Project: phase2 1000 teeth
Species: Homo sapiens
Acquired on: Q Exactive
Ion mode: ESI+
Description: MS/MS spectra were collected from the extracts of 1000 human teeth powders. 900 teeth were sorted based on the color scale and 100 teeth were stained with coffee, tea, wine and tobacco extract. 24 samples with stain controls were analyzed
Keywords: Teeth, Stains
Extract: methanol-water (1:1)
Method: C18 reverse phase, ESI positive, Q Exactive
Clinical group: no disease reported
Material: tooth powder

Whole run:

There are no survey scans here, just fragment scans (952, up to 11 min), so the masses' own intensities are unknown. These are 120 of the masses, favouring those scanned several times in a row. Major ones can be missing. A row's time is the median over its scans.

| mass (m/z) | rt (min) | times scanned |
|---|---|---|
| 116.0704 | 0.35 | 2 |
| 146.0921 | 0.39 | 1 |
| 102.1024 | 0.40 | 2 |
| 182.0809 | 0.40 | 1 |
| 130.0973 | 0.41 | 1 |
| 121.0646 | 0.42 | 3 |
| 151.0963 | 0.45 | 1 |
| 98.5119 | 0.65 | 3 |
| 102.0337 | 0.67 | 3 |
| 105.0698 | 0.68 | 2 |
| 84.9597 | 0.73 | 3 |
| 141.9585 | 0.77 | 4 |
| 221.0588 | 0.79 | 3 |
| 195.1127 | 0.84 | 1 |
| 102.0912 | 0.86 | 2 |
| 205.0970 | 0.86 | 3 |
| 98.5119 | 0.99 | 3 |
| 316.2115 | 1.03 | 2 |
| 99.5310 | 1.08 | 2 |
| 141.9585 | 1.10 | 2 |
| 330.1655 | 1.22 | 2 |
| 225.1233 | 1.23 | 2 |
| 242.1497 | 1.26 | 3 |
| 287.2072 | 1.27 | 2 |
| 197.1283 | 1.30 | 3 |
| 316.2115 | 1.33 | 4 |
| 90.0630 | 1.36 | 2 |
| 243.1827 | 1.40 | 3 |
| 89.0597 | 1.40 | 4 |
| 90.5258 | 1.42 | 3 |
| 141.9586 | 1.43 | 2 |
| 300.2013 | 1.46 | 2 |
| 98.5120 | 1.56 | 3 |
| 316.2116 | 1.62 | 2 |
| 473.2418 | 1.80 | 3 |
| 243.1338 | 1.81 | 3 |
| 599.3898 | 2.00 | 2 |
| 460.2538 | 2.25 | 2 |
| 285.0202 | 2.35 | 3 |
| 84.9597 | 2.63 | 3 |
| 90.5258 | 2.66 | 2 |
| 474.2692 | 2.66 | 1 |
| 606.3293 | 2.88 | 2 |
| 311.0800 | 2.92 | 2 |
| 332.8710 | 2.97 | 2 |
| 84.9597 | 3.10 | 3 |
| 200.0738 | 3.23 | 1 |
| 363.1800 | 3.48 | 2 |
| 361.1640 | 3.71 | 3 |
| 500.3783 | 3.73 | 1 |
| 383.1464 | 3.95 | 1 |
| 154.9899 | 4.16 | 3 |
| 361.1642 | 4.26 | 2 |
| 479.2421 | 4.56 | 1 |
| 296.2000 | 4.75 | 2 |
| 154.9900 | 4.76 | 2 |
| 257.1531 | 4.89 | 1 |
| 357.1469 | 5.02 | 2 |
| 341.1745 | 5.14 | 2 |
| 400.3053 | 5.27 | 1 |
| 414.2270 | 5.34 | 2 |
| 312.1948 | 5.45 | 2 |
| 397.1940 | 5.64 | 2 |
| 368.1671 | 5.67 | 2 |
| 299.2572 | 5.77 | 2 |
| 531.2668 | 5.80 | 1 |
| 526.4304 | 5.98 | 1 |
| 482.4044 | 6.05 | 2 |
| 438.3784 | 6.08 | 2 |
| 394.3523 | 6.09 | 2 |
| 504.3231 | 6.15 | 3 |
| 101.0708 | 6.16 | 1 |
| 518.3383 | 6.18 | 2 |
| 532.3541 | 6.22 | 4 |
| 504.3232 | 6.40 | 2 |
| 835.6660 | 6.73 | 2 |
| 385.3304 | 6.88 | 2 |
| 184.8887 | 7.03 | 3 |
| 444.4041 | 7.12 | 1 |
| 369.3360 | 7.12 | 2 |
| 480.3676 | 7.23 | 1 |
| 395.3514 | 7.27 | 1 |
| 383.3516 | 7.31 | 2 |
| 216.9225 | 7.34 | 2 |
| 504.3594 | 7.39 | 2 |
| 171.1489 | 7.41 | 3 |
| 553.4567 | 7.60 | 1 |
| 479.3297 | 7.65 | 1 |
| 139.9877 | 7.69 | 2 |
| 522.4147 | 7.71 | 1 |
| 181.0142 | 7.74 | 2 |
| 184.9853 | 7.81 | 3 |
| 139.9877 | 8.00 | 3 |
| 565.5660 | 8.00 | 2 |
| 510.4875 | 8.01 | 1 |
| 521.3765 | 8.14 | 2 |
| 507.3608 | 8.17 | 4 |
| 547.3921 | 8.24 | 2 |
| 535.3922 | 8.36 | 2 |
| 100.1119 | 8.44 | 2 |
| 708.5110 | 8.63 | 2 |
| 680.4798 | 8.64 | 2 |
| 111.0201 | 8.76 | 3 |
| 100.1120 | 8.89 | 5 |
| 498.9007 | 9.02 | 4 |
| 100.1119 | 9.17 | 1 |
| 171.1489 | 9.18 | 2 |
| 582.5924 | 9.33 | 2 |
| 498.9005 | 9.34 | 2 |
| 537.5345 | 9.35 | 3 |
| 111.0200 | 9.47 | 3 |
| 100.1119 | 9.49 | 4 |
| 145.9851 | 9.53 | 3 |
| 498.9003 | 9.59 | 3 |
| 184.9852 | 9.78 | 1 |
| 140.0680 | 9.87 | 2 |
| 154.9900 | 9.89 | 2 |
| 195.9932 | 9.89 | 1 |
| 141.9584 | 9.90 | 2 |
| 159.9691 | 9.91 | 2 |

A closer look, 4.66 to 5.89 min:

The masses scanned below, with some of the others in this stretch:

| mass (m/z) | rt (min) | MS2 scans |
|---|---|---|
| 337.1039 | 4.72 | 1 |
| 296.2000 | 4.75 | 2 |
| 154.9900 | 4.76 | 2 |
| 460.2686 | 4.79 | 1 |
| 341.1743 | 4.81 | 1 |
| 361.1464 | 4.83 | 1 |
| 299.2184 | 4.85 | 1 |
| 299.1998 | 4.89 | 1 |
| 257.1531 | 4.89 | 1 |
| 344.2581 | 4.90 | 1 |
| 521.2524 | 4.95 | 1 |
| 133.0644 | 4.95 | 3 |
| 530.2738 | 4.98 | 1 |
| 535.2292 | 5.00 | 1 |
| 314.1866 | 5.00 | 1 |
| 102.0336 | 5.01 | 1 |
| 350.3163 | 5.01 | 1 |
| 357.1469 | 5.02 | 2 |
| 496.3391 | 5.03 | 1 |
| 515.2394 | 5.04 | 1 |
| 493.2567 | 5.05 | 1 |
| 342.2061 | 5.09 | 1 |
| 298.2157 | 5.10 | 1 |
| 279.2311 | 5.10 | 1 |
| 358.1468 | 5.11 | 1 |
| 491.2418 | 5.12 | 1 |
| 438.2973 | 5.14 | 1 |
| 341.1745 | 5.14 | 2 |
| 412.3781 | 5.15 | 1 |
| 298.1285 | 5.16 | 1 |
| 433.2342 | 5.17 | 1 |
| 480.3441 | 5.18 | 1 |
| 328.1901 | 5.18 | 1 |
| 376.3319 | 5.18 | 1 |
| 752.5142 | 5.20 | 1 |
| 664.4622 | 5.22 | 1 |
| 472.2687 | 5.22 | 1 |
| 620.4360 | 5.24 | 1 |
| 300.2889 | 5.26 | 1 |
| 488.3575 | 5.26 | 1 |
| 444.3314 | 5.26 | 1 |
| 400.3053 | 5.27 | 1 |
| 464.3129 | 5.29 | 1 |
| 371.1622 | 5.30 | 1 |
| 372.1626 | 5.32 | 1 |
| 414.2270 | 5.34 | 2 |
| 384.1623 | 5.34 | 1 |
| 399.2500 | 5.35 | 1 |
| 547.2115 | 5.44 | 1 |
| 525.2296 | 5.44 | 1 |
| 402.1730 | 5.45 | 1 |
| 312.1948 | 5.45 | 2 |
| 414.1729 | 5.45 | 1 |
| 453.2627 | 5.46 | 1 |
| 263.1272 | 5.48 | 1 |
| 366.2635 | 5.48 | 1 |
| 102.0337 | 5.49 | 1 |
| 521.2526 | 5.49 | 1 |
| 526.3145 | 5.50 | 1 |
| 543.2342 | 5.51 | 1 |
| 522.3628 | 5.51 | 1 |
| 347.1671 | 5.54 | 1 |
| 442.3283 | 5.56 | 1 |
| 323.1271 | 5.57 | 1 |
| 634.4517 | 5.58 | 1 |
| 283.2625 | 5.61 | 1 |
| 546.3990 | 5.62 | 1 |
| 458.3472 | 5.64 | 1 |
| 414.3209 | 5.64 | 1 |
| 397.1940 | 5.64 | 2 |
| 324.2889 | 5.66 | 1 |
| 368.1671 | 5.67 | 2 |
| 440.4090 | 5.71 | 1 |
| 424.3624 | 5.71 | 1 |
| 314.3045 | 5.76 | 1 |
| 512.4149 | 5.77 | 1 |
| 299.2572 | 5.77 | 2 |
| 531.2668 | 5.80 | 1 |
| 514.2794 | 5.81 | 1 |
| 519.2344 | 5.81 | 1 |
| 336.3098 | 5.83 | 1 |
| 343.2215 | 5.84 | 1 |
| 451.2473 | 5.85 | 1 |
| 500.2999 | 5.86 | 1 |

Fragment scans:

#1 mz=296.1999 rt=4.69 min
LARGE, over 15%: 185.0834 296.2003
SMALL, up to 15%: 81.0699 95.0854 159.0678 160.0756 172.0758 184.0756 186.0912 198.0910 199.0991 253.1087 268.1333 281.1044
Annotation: Candidate ion formulas, none certain: C20H26NO+ 0.82. The first would be C20H25NO as [M+H]+. If C20H26NO+: assigned ions: 198.0910 C13H12NO+, 184.0756 C12H10NO+, 172.0758 C11H10NO+, 160.0756 C10H10NO+, 95.0854 C7H11+, 81.0699 C6H9+.

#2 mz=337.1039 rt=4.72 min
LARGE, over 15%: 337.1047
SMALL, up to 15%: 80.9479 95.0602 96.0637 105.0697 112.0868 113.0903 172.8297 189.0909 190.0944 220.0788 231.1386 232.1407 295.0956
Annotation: Ion formula C18H18NaO5+; adduct and structure open. This scan alone may not settle the call.

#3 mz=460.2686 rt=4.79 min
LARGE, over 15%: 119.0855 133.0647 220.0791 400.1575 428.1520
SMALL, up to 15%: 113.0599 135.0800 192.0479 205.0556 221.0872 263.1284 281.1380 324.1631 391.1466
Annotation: Best ion formula, uncertain: C26H38NO6+. This scan alone may not settle the call. Some main peaks are unassigned, so the spectrum may be mixed.

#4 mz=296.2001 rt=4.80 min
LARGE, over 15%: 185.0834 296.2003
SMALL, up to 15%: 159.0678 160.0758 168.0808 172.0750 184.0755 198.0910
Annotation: Precursor ion composition C20H26NO+; no structure assigned.
Assigned peaks: m/z 184.0755 C12H10NO+; m/z 185.0834 C12H11NO+•; m/z 296.2003 C20H26NO+ (precursor)

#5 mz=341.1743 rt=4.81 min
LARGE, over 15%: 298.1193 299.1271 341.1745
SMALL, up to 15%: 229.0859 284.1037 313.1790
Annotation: Ion formula C21H25O4+; adduct and structure open. Confidence 0.99.
Assigned peaks: m/z 298.1193 C18H18O4+•; m/z 299.1271 C18H19O4+ (C3H6 lost); m/z 313.1790 C20H25O3+ (CO lost); m/z 341.1745 C21H25O4+ (precursor)

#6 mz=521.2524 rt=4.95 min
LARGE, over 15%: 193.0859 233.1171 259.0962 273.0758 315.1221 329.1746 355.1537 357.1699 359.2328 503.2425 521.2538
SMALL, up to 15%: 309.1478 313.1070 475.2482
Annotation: Ion formula C31H37O7+; adduct and structure open. Confidence 0.94.
Assigned peaks: m/z 193.0859 C11H13O3+; m/z 233.1171 C14H17O3+; m/z 259.0962 C15H15O4+; m/z 273.0758 C15H13O5+; m/z 309.1478 C20H21O3+; m/z 313.1070 C18H17O5+; m/z 315.1221 C18H19O5+; m/z 329.1746 C20H25O4+; m/z 355.1537 C21H23O5+; m/z 357.1699 C21H25O5+; m/z 475.2482 C30H35O5+ (CH2O2 lost); m/z 503.2425 C31H35O6+ (H2O lost); m/z 521.2538 C31H37O7+ (precursor)

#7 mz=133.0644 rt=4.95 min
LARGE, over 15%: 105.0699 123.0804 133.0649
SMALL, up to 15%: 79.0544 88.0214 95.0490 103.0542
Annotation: Ion formula C9H9O+; adduct and structure open. Confidence 1.00. Class: Benzene and substituted derivatives.
Assigned peaks: m/z 79.0544 C6H7+ (C3H2O lost); m/z 103.0542 C8H7+ (CH2O lost); m/z 105.0699 C8H9+ (CO lost); m/z 133.0649 C9H9O+ (precursor)

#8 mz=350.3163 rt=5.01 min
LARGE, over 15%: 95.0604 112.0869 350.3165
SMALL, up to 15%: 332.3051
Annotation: Likely formula C21H39N3O ([M+H]+, ion C21H40N3O+). Confidence 0.99. Class: Fatty Acyls.
Assigned peaks: m/z 95.0604 C5H7N2+; m/z 112.0869 C5H10N3+; m/z 332.3051 C21H38N3+ (H2O lost); m/z 350.3165 C21H40N3O+ (precursor)

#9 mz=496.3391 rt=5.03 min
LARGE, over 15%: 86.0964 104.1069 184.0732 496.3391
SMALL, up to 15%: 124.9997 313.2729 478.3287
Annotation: Level 3: LPC 16:0 | C24H50NO7P | [M+H]+.
Assigned peaks: m/z 86.0964 C5H12N+; m/z 104.1069 C5H14NO+; m/z 124.9997 C2H6O4P+; m/z 184.0732 C5H15NO4P+; m/z 478.3287 C24H49NO6P+ (H2O lost); m/z 496.3391 C24H51NO7P+ (precursor)

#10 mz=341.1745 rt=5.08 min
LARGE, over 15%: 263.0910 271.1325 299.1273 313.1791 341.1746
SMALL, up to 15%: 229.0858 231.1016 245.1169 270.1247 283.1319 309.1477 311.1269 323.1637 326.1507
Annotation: Ion formula C21H25O4+; adduct and structure open. Confidence 1.00.
Assigned peaks: m/z 229.0858 C14H13O3+; m/z 231.1016 C14H15O3+; m/z 245.1169 C15H17O3+ (C6H8O lost); m/z 270.1247 C17H18O3+•; m/z 271.1325 C17H19O3+ (C4H6O lost); m/z 283.1319 C18H19O3+ (C3H6O lost); m/z 299.1273 C18H19O4+ (C3H6 lost); m/z 309.1477 C20H21O3+ (CH4O lost); m/z 311.1269 C19H19O4+ (C2H6 lost); m/z 313.1791 C20H25O3+ (CO lost); m/z 323.1637 C21H23O3+ (H2O lost); m/z 326.1507 C20H22O4+•; m/z 341.1746 C21H25O4+ (precursor)

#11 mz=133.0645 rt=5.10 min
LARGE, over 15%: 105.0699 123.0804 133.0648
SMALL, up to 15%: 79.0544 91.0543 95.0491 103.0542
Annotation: Ion formula C9H9O+; adduct and structure open. Confidence 1.00. Class: Benzene and substituted derivatives.
Assigned peaks: m/z 79.0544 C6H7+ (C3H2O lost); m/z 103.0542 C8H7+ (CH2O lost); m/z 105.0699 C8H9+ (CO lost); m/z 133.0648 C9H9O+ (precursor)

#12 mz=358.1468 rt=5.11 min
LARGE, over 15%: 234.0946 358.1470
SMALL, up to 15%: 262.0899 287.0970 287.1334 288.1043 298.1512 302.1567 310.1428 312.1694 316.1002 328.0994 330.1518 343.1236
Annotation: Best ion formula, uncertain: C20H24NO3S+. Confidence 0.58.
Assigned peaks: m/z 234.0946 C13H16NOS+; m/z 262.0899 C14H16NO2S+ (C6H8O lost); m/z 288.1043 C16H18NO2S+ (C4H6O lost); m/z 302.1567 C18H24NOS+ (C2O2 lost); m/z 310.1428 C19H20NO3+ (CH4S lost); m/z 316.1002 C17H18NO3S+ (C3H6 lost); m/z 328.0994 C18H18NO3S+ (C2H6 lost); m/z 330.1518 C19H24NO2S+ (CO lost); m/z 343.1236 C19H21NO3S+•; m/z 358.1470 C20H24NO3S+ (precursor)

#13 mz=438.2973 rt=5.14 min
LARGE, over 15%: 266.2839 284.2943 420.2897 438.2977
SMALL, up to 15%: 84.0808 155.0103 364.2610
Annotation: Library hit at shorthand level: LPE O-16:1 | C21H44NO6P | [M+H]+. The chain is known only by its carbons and double bonds.
Assigned peaks: m/z 84.0808 C5H10N+; m/z 155.0103 C3H8O5P+; m/z 266.2839 C18H36N+; m/z 284.2943 C18H38NO+; m/z 364.2610 C18H39NO4P+ (C3H6O2 lost); m/z 438.2977 C21H45NO6P+ (precursor)

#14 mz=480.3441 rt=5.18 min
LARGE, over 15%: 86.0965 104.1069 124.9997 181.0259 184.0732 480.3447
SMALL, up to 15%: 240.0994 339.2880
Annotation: Ion formula C24H51NO6P+; adduct and structure open. Confidence 1.00.
Assigned peaks: m/z 86.0965 C5H12N+; m/z 104.1069 C5H14NO+; m/z 124.9997 C2H6O4P+; m/z 181.0259 C5H10O5P+; m/z 184.0732 C5H15NO4P+; m/z 240.0994 C8H19NO5P+; m/z 480.3447 C24H51NO6P+ (precursor)

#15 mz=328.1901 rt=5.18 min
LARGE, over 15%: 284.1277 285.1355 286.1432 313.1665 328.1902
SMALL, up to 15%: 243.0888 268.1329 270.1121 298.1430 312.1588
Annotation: Ion formula C20H26NO3+; adduct and structure open. Confidence 0.99.
Assigned peaks: m/z 268.1329 C17H18NO2+ (C3H8O lost); m/z 284.1277 C17H18NO3+ (C3H8 lost); m/z 285.1355 C17H19NO3+•; m/z 286.1432 C17H20NO3+ (C3H6 lost); m/z 312.1588 C19H22NO3+ (CH4 lost); m/z 313.1665 C19H23NO3+•; m/z 328.1902 C20H26NO3+ (precursor)

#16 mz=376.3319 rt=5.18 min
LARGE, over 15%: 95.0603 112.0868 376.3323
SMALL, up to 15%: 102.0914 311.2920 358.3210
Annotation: Likely formula C23H41N3O ([M+H]+, ion C23H42N3O+). Confidence 0.98. Class: Fatty Acyls.
Assigned peaks: m/z 95.0603 C5H7N2+; m/z 112.0868 C5H10N3+; m/z 358.3210 C23H40N3+ (H2O lost); m/z 376.3323 C23H42N3O+ (precursor)

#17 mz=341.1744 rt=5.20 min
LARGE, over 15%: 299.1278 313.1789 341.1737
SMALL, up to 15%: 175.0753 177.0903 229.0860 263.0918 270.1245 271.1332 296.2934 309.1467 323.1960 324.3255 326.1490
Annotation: Ion formula C21H25O4+; adduct and structure open. Confidence 1.00.
Assigned peaks: m/z 175.0753 C11H11O2+; m/z 177.0903 C11H13O2+; m/z 229.0860 C14H13O3+; m/z 270.1245 C17H18O3+•; m/z 271.1332 C17H19O3+ (C4H6O lost); m/z 299.1278 C18H19O4+ (C3H6 lost); m/z 313.1789 C20H25O3+ (CO lost); m/z 341.1737 C21H25O4+ (precursor)

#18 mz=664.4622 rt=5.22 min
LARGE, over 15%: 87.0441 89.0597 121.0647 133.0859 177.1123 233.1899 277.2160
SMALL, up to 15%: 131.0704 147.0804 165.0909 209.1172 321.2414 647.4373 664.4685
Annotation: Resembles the [M+NH4]+ spectrum of Nonoxynol-9 (CCCCCCCCCc1ccc(OCCOCCOCCOCCOCCOCCOCCOCCOCCO)cc1, m/z 634.4525); the precursor differs by +CH2O. That gives C34H62O11 ([M+NH4]+). The link is tentative.
Assigned peaks: m/z 87.0441 C4H7O2+; m/z 89.0597 C4H9O2+; m/z 121.0647 C8H9O+; m/z 131.0704 C6H11O3+; m/z 133.0859 C6H13O3+; m/z 147.0804 C10H11O+; m/z 165.0909 C10H13O2+; m/z 177.1123 C8H17O4+; m/z 209.1172 C12H17O3+; m/z 277.2160 C18H29O2+; m/z 321.2414 C20H33O3+; m/z 647.4373 C34H63O11+ (NH3 lost); m/z 664.4685 C34H66NO11+ (precursor)

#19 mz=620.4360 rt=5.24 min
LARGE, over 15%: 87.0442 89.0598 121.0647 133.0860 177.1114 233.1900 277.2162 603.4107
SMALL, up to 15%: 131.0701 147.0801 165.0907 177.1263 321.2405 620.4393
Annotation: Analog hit: Nonoxynol-9 | CCCCCCCCCc1ccc(OCCOCCOCCOCCOCCOCCOCCOCCOCCO)cc1 | [M+NH4]+ | delta -14.0157 | -CH2. Ion C32H62NO10+, neutral C32H58O10. Probably one CH2 fewer (demethylated form or lower homolog); the site is not known. The formula is firmer than the structure.
Assigned peaks: m/z 87.0442 C4H7O2+; m/z 89.0598 C4H9O2+; m/z 121.0647 C8H9O+; m/z 131.0701 C6H11O3+; m/z 133.0860 C6H13O3+; m/z 147.0801 C10H11O+; m/z 165.0907 C10H13O2+; m/z 177.1114 C8H17O4+; m/z 233.1900 C16H25O+; m/z 277.2162 C18H29O2+; m/z 603.4107 C32H59O10+ (NH3 lost); m/z 620.4393 C32H62NO10+ (precursor)

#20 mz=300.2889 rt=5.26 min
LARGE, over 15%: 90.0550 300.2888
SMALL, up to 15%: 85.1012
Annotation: Likely formula C18H37NO2 ([M+H]+, ion C18H38NO2+). Confidence 0.98. Class: Carboxylic acids and derivatives.
Assigned peaks: m/z 85.1012 C6H13+; m/z 90.0550 C3H8NO2+; m/z 300.2888 C18H38NO2+ (precursor)

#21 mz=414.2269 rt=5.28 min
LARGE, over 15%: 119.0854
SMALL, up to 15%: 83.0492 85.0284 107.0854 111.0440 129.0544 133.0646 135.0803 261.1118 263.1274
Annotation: Ion formula C24H32NO5+; adduct and structure open. Confidence 0.96.
Assigned peaks: m/z 83.0492 C5H7O+; m/z 107.0854 C8H11+; m/z 111.0440 C6H7O2+; m/z 119.0854 C9H11+; m/z 135.0803 C9H11O+; m/z 263.1274 C15H19O4+

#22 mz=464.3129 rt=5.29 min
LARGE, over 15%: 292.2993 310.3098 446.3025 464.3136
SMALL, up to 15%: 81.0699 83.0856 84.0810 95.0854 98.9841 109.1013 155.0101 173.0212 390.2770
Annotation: Likely formula C23H46NO6P ([M+H]+, ion C23H47NO6P+). Confidence 0.96.
Assigned peaks: m/z 81.0699 C6H9+; m/z 84.0810 C5H10N+; m/z 95.0854 C7H11+; m/z 98.9841 H4O4P+; m/z 109.1013 C8H13+; m/z 155.0101 C3H8O5P+; m/z 292.2993 C20H38N+; m/z 310.3098 C20H40NO+; m/z 390.2770 C20H41NO4P+ (C3H6O2 lost); m/z 446.3025 C23H45NO5P+ (H2O lost); m/z 464.3136 C23H47NO6P+ (precursor)
Chance of each structure for C23H46NO6P [M+H]+: 13% CCCCCC=CCC=CCCCCCCCCNCCOP(=O)(O)OCC(O)CO (in silico); 87% other

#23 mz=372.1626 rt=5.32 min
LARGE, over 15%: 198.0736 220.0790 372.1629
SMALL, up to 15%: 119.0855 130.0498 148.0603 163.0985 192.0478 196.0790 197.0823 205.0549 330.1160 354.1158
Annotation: Low-mass fragments fit 119.0855 C9H11+. Candidate ion formulas, none certain: C15H27NNaO8+ 0.36.

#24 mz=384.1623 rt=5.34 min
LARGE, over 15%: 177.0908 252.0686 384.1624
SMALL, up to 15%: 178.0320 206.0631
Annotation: Likely formula C22H25NO3S ([M+H]+, ion C22H26NO3S+). Confidence 0.92.
Assigned peaks: m/z 177.0908 C11H13O2+; m/z 178.0320 C9H8NOS+; m/z 252.0686 C12H14NO3S+; m/z 384.1624 C22H26NO3S+ (precursor)

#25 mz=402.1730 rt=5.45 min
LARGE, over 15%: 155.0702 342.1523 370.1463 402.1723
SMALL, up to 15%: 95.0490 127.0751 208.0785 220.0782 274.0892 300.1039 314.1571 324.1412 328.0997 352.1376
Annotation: Likely formula C22H27NO4S ([M+H]+, ion C22H28NO4S+). Confidence 0.78.
Assigned peaks: m/z 95.0490 C6H7O+; m/z 127.0751 C7H11O2+; m/z 155.0702 C8H11O3+; m/z 208.0785 C11H14NOS+; m/z 220.0782 C12H14NOS+; m/z 274.0892 C15H16NO2S+; m/z 314.1571 C19H24NOS+ (C3H4O3 lost); m/z 324.1412 C20H22NOS+ (C2H6O3 lost); m/z 328.0997 C18H18NO3S+ (C4H10O lost); m/z 342.1523 C20H24NO2S+ (C2H4O2 lost); m/z 352.1376 C21H22NO2S+; m/z 370.1463 C21H24NO3S+ (CH4O lost); m/z 402.1723 C22H28NO4S+ (precursor)

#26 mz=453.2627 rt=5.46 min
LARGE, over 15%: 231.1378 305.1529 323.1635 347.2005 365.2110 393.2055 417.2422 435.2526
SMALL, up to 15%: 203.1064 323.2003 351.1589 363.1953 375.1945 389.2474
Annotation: Ion formula C28H37O5+; adduct and structure open. Confidence 0.99.
Assigned peaks: m/z 203.1064 C13H15O2+; m/z 231.1378 C15H19O2+; m/z 305.1529 C21H21O2+; m/z 323.1635 C21H23O3+; m/z 323.2003 C22H27O2+; m/z 347.2005 C24H27O2+; m/z 351.1589 C22H23O4+; m/z 363.1953 C24H27O3+ (C4H10O2 lost); m/z 365.2110 C24H29O3+ (C4H8O2 lost); m/z 375.1945 C25H27O3+; m/z 389.2474 C27H33O2+ (CH2O2 + H2O lost); m/z 393.2055 C25H29O4+ (C3H8O lost); m/z 417.2422 C28H33O3+ (2 H2O lost); m/z 435.2526 C28H35O4+ (H2O lost)

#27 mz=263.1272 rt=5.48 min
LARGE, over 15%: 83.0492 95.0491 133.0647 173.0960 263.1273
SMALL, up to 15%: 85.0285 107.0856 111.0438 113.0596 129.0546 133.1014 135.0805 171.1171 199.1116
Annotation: Ion formula C15H19O4+; adduct and structure open. Confidence 1.00.
Assigned peaks: m/z 83.0492 C5H7O+; m/z 95.0491 C6H7O+; m/z 113.0596 C6H9O2+; m/z 129.0546 C6H9O3+; m/z 133.0647 C9H9O+; m/z 135.0805 C9H11O+; m/z 173.0960 C12H13O+ (C3H6O3 lost); m/z 263.1273 C15H19O4+ (precursor)

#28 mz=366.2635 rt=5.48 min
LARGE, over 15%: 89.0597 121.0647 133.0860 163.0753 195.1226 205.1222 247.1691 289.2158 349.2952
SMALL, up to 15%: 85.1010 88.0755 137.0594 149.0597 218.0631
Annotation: Likely formula C21H32O4 ([M+NH4]+, ion C21H36NO4+). Confidence 0.98.
Assigned peaks: m/z 85.1010 C6H13+; m/z 121.0647 C8H9O+; m/z 137.0594 C8H9O2+; m/z 149.0597 C9H9O2+; m/z 163.0753 C10H11O2+; m/z 205.1222 C13H17O2+; m/z 247.1691 C16H23O2+; m/z 289.2158 C19H29O2+ (C2H7NO2 lost)

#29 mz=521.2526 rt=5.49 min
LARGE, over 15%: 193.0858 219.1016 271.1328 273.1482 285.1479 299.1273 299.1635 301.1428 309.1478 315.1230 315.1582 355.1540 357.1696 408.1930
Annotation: Ion formula C31H37O7+; adduct and structure open. Confidence 0.94.
Assigned peaks: m/z 193.0858 C11H13O3+; m/z 219.1016 C13H15O3+; m/z 271.1328 C17H19O3+; m/z 273.1482 C17H21O3+; m/z 285.1479 C18H21O3+; m/z 299.1273 C18H19O4+; m/z 299.1635 C19H23O3+; m/z 301.1428 C18H21O4+; m/z 309.1478 C20H21O3+; m/z 315.1230 C18H19O5+; m/z 315.1582 C19H23O4+; m/z 355.1540 C21H23O5+; m/z 357.1696 C21H25O5+; m/z 408.1930 C25H28O5+•

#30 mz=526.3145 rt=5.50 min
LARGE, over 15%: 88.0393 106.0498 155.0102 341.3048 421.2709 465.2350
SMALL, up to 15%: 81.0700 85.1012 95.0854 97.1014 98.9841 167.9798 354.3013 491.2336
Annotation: Tentative: LPS 18:0 (C24H48NO9P, [M+H]+). The spectrum gives chain length, not branching or attachment site.
Assigned peaks: m/z 95.0854 C7H11+; m/z 97.1014 C7H13+; m/z 98.9841 H4O4P+; m/z 106.0498 C3H8NO3+; m/z 155.0102 C3H8O5P+; m/z 341.3048 C21H41O3+; m/z 354.3013 C21H40NO3+; m/z 421.2709 C21H42O6P+

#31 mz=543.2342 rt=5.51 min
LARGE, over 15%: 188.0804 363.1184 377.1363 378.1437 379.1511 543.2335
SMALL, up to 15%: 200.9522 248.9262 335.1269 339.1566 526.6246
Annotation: Ion formula C31H36NaO7+; adduct and structure open. This ion alone may not settle the call. Confidence 0.92.
Assigned peaks: m/z 188.0804 C10H13NaO2+•; m/z 377.1363 C21H22NaO5+; m/z 378.1437 C21H23NaO5+•; m/z 379.1511 C21H24NaO5+; m/z 543.2335 C31H36NaO7+ (precursor)

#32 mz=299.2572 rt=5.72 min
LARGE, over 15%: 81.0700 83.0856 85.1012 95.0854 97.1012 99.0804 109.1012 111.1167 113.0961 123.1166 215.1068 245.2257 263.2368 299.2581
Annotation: Ion formula C18H35O3+; adduct and structure open. Confidence 1.00.
Assigned peaks: m/z 81.0700 C6H9+; m/z 83.0856 C6H11+; m/z 85.1012 C6H13+; m/z 95.0854 C7H11+; m/z 97.1012 C7H13+; m/z 99.0804 C6H11O+; m/z 109.1012 C8H13+; m/z 111.1167 C8H15+; m/z 113.0961 C7H13O+; m/z 123.1166 C9H15+; m/z 245.2257 C18H29+ (3 H2O lost); m/z 263.2368 C18H31O+ (2 H2O lost); m/z 299.2581 C18H35O3+ (precursor)

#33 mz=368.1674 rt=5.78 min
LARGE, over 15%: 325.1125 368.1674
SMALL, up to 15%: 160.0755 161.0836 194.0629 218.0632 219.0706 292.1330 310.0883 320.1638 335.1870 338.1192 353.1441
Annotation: Likely formula C22H25NO2S ([M+H]+, ion C22H26NO2S+). Confidence 0.81.
Assigned peaks: m/z 194.0629 C10H12NOS+; m/z 218.0632 C12H12NOS+; m/z 219.0706 C12H13NOS+•; m/z 310.0883 C18H16NO2S+ (C4H10 lost); m/z 325.1125 C19H19NO2S+•; m/z 335.1870 C22H25NO2+•; m/z 353.1441 C21H23NO2S+•; m/z 368.1674 C22H26NO2S+ (precursor)

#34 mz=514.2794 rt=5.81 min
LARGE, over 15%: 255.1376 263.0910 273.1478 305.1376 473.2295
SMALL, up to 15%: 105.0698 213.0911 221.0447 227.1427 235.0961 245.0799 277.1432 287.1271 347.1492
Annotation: Likely C=C(C)C(=O)OCCOCCOc1ccc(C(C)(C)c2ccc(OCCOC(=O)C(=C)C)cc2)cc1 or a close isomer (C29H36O7, [M+NH4]+). Confidence 0.74. Class: Benzene and substituted derivatives. This scan alone may not settle the call.
Assigned peaks: m/z 105.0698 C8H9+; m/z 213.0911 C14H13O2+; m/z 227.1427 C16H19O+; m/z 245.0799 C14H13O4+; m/z 255.1376 C17H19O2+; m/z 263.0910 C14H15O5+; m/z 273.1478 C17H21O3+; m/z 277.1432 C16H21O4+; m/z 305.1376 C17H21O5+; m/z 347.1492 C19H23O6+
Chance of each structure for C29H36O7 [M+NH4]+: 11% C=C(C)C(=O)OCCOCCOc1ccc(C(C)(C)c2ccc(OCCOC(=O)C(=C)C)cc2)cc1; 89% other

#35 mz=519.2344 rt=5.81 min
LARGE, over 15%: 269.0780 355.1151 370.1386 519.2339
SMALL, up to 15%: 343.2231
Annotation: Comes out with scan 34, and together they fit one molecule, C29H36O7, as [M+NH4]+ there and [M+Na]+ here. That would make the ion C29H36NaO7+.
Assigned peaks: m/z 269.0780 C14H14NaO4+; m/z 355.1151 C18H20NaO6+; m/z 370.1386 C19H23NaO6+•; m/z 519.2339 C29H36NaO7+ (precursor)

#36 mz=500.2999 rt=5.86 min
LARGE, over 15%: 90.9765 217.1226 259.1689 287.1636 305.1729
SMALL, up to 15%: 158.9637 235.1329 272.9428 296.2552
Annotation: Ion formula C29H42NO6+; adduct and structure open. Confidence 0.96.
Assigned peaks: m/z 217.1226 C14H17O2+; m/z 235.1329 C14H19O3+; m/z 259.1689 C17H23O2+; m/z 287.1636 C18H23O3+

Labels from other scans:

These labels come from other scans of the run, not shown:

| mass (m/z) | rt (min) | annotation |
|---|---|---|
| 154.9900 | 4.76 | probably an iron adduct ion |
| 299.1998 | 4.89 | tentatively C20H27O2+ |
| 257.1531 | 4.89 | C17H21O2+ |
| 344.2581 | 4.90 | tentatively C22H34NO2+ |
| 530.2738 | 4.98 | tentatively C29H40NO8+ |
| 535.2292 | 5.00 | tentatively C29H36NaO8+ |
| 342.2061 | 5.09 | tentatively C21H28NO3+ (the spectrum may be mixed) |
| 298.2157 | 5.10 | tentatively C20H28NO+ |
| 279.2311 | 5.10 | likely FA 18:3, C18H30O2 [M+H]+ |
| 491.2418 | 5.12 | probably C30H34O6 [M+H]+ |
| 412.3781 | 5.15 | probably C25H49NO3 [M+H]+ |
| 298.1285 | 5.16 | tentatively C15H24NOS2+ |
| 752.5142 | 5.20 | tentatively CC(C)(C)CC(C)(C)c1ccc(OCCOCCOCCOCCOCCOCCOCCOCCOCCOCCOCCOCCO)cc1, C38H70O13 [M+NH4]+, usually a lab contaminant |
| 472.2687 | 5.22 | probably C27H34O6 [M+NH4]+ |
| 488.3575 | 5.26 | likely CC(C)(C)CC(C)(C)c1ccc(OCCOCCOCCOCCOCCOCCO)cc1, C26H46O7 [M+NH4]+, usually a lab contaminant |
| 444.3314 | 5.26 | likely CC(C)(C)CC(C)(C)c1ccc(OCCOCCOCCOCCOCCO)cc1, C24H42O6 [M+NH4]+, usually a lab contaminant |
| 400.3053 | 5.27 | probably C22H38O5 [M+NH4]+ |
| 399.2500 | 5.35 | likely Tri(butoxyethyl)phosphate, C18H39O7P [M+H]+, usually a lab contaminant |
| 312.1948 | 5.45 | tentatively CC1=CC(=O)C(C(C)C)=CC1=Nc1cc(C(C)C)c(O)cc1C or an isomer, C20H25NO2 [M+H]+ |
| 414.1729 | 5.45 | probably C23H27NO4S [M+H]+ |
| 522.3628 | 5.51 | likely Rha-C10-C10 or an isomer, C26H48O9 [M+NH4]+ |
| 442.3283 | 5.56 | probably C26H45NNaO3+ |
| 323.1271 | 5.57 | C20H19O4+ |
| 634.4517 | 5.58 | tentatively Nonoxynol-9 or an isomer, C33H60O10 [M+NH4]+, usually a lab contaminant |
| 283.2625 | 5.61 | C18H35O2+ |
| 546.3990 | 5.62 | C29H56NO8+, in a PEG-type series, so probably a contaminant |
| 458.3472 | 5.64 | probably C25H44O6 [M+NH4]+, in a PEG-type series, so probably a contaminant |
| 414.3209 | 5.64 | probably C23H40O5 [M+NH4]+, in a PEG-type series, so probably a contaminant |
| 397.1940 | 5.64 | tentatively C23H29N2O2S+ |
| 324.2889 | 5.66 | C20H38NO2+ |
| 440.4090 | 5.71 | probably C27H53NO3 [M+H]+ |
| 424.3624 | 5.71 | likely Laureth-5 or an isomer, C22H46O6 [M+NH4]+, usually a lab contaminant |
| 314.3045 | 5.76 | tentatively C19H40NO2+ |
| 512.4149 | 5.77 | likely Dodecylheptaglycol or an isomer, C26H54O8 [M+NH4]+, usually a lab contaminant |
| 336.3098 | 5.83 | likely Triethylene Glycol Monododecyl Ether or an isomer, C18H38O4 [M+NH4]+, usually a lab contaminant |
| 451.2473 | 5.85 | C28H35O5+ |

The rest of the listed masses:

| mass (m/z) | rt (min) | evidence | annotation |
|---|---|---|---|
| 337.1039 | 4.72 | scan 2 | probably C18H18NaO5+ |
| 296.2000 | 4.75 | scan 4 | C20H26NO+ |
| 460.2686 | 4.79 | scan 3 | tentatively C26H38NO6+ (the spectrum may be mixed) |
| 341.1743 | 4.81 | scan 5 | C21H25O4+ |
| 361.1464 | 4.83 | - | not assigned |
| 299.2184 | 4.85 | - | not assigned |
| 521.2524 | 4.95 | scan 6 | C31H37O7+ |
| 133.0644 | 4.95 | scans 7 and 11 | C9H9O+ |
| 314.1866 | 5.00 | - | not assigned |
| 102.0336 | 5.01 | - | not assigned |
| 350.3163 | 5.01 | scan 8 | probably C21H39N3O [M+H]+ |
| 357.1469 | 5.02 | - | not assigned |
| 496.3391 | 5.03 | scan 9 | LPC 16:0, C24H50NO7P [M+H]+ |
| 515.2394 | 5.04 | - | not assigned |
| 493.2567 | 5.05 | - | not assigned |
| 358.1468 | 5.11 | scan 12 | tentatively C20H24NO3S+ |
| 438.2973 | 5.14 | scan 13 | putatively LPE O-16:1, C21H44NO6P [M+H]+ |
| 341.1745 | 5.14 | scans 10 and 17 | C21H25O4+ |
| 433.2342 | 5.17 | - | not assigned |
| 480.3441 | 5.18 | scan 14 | C24H51NO6P+ |
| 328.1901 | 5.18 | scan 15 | C20H26NO3+ |
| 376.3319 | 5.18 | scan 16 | probably C23H41N3O [M+H]+ |
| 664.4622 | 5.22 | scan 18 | probably C34H62O11 [M+NH4]+ |
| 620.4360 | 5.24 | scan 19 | probably C32H58O10 [M+NH4]+ |
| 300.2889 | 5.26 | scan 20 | probably C18H37NO2 [M+H]+ |
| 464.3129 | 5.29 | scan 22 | probably C23H46NO6P [M+H]+ |
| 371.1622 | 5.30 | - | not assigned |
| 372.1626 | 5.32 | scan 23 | not assigned |
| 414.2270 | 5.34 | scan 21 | C24H32NO5+ |
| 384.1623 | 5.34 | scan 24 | probably C22H25NO3S [M+H]+ |
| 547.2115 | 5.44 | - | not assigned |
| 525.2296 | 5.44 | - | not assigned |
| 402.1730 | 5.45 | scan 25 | probably C22H27NO4S [M+H]+ |
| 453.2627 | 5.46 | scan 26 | C28H37O5+ |
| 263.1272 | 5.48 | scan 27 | C15H19O4+ |
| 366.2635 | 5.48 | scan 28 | probably C21H32O4 [M+NH4]+ |
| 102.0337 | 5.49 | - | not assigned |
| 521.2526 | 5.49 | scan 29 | C31H37O7+ |
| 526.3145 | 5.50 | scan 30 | tentatively LPS 18:0 or an isomer, C24H48NO9P [M+H]+ |
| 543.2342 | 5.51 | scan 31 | probably C31H36NaO7+ |
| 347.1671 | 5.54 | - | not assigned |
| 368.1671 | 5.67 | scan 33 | probably C22H25NO2S [M+H]+ |
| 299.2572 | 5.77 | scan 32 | C18H35O3+ |
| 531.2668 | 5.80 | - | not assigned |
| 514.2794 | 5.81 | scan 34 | likely C=C(C)C(=O)OCCOCCOc1ccc(C(C)(C)c2ccc(OCCOC(=O)C(=C)C)cc2)cc1 or an isomer, C29H36O7 [M+NH4]+, usually a lab contaminant |
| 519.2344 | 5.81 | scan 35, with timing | probably [M+Na]+ of the molecule that gives 514.2794 (C29H36O7), usually a lab contaminant |
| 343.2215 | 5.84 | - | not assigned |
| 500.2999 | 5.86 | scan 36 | C29H42NO6+ |

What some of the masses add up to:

- At 5.81 min, 2 masses probably come from one molecule, likely C=C(C)C(=O)OCCOCCOc1ccc(C(C)(C)c2ccc(OCCOC(=O)C(=C)C)cc2)cc1 or an isomer (C29H36O7), usually a lab contaminant: 514.2794 [M+NH4]+ and 519.2344 [M+Na]+.